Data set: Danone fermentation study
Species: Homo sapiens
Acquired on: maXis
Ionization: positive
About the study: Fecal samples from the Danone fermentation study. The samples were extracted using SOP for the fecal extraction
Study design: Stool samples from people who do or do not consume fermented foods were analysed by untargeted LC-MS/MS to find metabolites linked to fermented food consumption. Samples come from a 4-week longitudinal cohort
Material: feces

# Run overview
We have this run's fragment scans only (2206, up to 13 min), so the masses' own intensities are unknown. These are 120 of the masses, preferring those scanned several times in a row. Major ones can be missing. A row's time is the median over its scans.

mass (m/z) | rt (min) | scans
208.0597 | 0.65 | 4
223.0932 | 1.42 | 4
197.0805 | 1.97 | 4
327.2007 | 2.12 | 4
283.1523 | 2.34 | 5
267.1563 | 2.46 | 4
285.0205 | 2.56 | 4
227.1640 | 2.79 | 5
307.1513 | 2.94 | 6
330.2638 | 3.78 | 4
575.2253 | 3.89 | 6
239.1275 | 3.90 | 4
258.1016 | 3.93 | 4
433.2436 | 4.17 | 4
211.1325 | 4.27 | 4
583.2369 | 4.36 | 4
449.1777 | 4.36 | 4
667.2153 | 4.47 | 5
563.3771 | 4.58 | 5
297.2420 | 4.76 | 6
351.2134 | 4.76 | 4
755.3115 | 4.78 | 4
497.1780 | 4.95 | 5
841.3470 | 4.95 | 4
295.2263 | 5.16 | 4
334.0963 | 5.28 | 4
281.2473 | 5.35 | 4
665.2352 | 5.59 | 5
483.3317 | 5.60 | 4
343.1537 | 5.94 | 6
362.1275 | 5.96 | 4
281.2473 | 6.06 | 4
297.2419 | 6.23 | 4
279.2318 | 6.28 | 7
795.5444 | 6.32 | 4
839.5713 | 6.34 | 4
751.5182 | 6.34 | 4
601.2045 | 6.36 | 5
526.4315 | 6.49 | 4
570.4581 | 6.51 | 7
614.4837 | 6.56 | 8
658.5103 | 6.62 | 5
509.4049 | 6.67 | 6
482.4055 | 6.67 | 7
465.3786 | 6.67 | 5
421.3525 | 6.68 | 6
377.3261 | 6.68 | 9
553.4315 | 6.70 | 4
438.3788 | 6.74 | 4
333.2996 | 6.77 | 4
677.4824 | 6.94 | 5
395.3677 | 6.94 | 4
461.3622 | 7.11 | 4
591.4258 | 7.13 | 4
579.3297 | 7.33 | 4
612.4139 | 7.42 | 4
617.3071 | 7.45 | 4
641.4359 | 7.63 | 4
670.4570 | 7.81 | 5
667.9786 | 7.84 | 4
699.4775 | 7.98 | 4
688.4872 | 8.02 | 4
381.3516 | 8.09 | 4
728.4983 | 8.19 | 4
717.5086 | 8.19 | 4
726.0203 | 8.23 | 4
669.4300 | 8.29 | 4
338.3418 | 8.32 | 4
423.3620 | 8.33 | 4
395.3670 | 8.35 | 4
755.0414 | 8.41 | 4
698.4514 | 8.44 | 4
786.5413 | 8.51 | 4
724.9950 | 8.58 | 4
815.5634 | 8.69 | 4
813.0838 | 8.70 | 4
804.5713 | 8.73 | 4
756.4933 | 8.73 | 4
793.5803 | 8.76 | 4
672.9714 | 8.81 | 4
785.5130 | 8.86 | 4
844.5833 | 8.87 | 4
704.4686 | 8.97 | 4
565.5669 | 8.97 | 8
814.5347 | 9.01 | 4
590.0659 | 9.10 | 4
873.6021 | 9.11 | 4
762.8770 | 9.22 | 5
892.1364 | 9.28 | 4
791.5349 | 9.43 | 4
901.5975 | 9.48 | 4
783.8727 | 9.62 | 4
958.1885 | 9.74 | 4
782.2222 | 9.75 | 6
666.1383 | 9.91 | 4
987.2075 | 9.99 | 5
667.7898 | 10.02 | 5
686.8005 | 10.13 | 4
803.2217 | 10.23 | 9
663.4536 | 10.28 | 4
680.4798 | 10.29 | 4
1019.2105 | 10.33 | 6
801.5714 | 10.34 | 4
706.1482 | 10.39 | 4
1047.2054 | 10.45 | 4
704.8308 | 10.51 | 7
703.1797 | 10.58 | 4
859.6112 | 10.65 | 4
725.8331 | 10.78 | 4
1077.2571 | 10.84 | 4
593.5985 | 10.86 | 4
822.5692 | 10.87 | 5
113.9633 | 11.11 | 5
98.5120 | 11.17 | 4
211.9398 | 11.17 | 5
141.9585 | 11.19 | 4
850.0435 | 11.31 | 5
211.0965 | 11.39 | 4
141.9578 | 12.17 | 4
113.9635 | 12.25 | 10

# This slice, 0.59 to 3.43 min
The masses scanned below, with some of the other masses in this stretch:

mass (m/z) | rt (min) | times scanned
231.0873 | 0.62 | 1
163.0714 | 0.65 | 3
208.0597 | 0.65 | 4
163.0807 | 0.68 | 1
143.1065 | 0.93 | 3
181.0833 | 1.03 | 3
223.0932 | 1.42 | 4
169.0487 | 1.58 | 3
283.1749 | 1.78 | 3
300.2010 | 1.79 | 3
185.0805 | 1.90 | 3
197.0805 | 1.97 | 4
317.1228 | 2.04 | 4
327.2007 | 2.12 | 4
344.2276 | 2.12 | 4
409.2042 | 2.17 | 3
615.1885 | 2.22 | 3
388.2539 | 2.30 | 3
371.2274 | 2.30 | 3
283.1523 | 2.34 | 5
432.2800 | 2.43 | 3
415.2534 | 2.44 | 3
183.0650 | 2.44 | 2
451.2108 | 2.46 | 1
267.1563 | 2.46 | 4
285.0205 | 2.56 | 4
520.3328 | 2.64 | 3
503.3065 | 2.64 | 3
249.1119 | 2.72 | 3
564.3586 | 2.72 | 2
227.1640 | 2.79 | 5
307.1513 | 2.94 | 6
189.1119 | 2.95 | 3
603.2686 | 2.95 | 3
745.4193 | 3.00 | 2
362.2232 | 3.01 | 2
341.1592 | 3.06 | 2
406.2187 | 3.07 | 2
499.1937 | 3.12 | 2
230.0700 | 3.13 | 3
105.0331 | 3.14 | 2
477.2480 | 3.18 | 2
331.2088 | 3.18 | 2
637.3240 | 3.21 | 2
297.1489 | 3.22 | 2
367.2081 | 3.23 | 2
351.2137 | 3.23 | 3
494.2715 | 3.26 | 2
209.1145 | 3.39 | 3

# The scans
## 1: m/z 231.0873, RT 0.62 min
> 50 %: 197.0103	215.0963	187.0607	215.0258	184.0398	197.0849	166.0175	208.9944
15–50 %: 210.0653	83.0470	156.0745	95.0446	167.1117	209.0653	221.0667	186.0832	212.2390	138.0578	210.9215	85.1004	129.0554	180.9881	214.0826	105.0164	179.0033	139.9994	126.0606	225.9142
Low-mass fragments fit 85.1004 C6H13+.

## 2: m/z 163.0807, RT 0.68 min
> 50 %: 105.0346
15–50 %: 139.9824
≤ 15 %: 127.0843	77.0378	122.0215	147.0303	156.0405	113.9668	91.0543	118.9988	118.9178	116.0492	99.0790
No confident match or formula.

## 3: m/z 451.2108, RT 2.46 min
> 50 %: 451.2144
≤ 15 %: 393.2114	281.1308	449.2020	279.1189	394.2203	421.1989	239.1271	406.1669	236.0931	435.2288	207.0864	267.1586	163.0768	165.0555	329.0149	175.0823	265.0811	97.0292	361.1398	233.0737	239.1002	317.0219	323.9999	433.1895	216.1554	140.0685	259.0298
Mass differences fit CH2O to 421.1989.

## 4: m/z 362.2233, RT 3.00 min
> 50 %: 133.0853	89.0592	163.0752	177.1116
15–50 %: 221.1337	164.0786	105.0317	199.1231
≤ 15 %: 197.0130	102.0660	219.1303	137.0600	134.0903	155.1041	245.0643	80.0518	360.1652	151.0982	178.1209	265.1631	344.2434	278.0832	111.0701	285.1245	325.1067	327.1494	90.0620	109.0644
Low-mass fragments fit 137.0600 C8H9O2+, 89.0592 C4H9O2+. Often a marker: 89.0592 (polyethylene glycol unit); isomers are possible.

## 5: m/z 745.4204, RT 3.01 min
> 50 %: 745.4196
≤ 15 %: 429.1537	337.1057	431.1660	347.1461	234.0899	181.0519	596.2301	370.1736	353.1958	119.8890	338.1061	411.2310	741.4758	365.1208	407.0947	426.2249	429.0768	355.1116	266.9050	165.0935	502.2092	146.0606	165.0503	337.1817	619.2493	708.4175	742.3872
Tentative composition C32H66NaO17+. This ion alone may not settle the call.

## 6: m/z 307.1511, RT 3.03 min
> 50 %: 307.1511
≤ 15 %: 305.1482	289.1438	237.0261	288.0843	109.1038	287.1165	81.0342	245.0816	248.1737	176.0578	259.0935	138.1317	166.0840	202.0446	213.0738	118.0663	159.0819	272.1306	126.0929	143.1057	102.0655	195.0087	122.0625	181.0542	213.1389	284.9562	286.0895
Tentative composition C15H24NaO5+.

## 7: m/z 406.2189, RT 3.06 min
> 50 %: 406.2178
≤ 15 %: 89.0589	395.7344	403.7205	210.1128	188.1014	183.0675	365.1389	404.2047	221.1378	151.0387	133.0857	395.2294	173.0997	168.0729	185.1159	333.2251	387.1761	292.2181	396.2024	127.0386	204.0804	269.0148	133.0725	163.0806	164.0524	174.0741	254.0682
Tentative composition C20H33NNaO6+. This ion alone may not settle the call.

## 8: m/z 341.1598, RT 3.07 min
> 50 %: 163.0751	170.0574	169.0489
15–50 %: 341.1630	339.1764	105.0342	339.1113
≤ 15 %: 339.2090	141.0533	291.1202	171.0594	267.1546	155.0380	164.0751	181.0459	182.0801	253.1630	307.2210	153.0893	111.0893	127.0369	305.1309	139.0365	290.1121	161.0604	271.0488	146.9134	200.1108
C17H25O7+; most likely C17H24O7 as [M+H]+. No structure assigned. A better scan would help confirm this.
Assigned peaks:
  105.0342 C7H5O+
  141.0533 C7H9O3+
  163.0751 C10H11O2+
  169.0489 C8H9O4+
  170.0574 C8H10O4+•
  291.1202 C16H19O5+

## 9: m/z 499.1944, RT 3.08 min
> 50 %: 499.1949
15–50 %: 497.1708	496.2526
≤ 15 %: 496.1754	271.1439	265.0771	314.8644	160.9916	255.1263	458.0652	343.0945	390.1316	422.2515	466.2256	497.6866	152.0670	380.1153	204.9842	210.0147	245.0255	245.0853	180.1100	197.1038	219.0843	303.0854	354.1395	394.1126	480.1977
Tentative composition C25H32NaO9+. This ion alone may not settle the call.

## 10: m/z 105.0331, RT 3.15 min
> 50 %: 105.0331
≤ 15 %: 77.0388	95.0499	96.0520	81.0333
The ion is C7H5O+. A better scan would help confirm this.

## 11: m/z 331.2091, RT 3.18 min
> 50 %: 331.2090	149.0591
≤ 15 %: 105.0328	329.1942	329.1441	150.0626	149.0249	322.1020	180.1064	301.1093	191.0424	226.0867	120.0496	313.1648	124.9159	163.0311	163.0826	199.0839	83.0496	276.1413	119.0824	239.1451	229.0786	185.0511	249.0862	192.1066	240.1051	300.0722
Tentative composition C15H32NaO6+.

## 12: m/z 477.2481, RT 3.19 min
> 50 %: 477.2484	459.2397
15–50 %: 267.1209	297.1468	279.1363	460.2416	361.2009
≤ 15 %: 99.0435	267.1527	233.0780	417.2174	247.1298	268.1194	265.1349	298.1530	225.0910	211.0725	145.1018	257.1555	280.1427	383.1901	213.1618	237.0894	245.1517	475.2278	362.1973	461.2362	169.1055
The ion is C26H37O8+. A better scan would help confirm this.

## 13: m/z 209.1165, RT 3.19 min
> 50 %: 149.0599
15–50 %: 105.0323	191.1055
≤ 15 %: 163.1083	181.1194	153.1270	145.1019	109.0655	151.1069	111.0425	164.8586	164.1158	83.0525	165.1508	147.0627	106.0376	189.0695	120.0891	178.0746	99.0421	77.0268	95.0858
C12H17O3+; most likely C12H16O3 as [M+H]+. No structure assigned. A better scan would help confirm this.
Assigned peaks:
  105.0323 C7H5O+
  149.0599 C9H9O2+ (loss of C3H8O)
  153.1270 C10H17O+ (loss of C2O2)
  191.1055 C12H15O2+ (loss of H2O)

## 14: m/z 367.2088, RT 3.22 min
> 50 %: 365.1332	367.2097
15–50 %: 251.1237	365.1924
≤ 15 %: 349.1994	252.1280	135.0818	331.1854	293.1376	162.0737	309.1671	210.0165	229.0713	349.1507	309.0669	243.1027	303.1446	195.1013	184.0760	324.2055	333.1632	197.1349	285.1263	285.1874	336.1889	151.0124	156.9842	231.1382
Tentative composition C18H32NaO6+.

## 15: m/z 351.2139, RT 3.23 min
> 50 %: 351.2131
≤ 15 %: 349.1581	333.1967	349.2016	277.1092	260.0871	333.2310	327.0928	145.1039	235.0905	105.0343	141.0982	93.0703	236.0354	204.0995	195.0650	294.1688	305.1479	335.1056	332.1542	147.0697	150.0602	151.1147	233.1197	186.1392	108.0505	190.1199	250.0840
Low-mass fragments fit 93.0703 C7H9+.

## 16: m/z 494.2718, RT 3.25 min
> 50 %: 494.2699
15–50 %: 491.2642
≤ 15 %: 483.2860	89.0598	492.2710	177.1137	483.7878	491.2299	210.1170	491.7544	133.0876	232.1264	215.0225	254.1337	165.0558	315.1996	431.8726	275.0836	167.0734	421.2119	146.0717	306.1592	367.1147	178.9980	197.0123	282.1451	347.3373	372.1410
Tentative composition C24H41NNaO8+. This ion alone may not settle the call.

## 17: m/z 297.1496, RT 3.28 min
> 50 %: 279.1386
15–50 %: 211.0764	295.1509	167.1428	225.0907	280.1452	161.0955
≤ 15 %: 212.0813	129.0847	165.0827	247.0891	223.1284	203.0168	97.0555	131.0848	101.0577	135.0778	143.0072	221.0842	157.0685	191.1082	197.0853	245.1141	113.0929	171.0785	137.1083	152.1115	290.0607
The ion is C19H21O3+. A better scan would help confirm this.

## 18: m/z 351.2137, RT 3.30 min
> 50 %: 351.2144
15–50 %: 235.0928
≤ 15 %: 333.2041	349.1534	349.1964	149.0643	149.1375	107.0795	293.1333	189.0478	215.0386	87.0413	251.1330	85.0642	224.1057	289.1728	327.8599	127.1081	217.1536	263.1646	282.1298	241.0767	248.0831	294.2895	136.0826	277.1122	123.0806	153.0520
Low-mass fragments fit 123.0806 C8H11O+.

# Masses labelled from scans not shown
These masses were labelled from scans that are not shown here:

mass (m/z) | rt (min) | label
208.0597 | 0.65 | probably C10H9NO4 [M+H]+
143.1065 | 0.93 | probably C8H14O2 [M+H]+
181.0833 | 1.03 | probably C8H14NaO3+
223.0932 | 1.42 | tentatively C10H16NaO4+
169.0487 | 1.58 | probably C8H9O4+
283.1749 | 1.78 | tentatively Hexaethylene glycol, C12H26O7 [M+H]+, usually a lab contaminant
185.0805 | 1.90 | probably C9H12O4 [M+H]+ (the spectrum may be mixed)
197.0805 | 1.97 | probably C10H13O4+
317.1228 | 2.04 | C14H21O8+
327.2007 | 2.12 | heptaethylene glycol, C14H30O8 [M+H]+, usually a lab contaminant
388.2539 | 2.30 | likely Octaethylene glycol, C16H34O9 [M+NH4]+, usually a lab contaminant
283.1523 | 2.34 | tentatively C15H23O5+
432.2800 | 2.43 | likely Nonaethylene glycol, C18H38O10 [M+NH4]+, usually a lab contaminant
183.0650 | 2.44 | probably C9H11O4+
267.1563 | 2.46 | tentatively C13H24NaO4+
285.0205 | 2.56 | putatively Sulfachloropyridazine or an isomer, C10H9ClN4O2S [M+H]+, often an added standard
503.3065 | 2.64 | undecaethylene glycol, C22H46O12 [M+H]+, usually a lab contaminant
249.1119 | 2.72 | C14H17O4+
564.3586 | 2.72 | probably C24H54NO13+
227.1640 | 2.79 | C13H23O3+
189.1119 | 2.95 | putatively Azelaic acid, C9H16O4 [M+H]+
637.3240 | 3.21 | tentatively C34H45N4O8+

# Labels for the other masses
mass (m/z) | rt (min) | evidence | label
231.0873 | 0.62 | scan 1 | unknown
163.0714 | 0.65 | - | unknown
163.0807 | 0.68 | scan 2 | unknown
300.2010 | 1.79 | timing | probably [M+NH4]+ of the molecule that gives 283.1749 (tentatively Hexaethylene glycol), usually a lab contaminant
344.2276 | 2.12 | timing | probably [M+NH4]+ of the molecule that gives 327.2007 (heptaethylene glycol), usually a lab contaminant
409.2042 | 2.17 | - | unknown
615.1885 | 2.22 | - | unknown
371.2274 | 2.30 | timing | probably [M+H]+ of the molecule that gives 388.2539 (likely Octaethylene glycol), usually a lab contaminant
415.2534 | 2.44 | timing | probably [M+H]+ of the molecule that gives 432.2800 (likely Nonaethylene glycol), usually a lab contaminant
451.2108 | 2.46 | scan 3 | unknown
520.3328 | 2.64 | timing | probably [M+NH4]+ of the molecule that gives 503.3065 (undecaethylene glycol), usually a lab contaminant
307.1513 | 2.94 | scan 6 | tentatively C15H24NaO5+
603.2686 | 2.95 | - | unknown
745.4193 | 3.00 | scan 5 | tentatively C32H66NaO17+
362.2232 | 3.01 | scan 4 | unknown
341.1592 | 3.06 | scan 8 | probably C17H24O7 [M+H]+
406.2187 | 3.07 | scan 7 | tentatively C20H33NNaO6+
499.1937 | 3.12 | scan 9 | tentatively C25H32NaO9+
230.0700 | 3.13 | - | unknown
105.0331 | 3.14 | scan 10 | probably C7H5O+
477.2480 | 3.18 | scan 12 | probably C26H37O8+
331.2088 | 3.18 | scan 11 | tentatively C15H32NaO6+
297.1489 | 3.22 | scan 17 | probably C19H21O3+
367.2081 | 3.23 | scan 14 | tentatively C18H32NaO6+
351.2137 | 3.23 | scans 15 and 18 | unknown
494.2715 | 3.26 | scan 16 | tentatively C24H41NNaO8+
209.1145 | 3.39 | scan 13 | probably C12H16O3 [M+H]+

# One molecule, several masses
- At 1.78 min, 2 masses probably come from one molecule, tentatively Hexaethylene glycol (C12H26O7), usually a lab contaminant: 283.1749 [M+H]+ and 300.2010 [M+NH4]+.
- At 2.12 min, 2 masses probably come from one molecule, heptaethylene glycol (C14H30O8), usually a lab contaminant: 327.2007 [M+H]+ and 344.2276 [M+NH4]+.
- At 2.30 min, 2 masses probably come from one molecule, likely Octaethylene glycol (C16H34O9), usually a lab contaminant: 388.2539 [M+NH4]+ and 371.2274 [M+H]+.
- At 2.43 min, 2 masses probably come from one molecule, likely Nonaethylene glycol (C18H38O10), usually a lab contaminant: 432.2800 [M+NH4]+ and 415.2534 [M+H]+.
- At 2.64 min, 2 masses probably come from one molecule, undecaethylene glycol (C22H46O12), usually a lab contaminant: 503.3065 [M+H]+ and 520.3328 [M+NH4]+.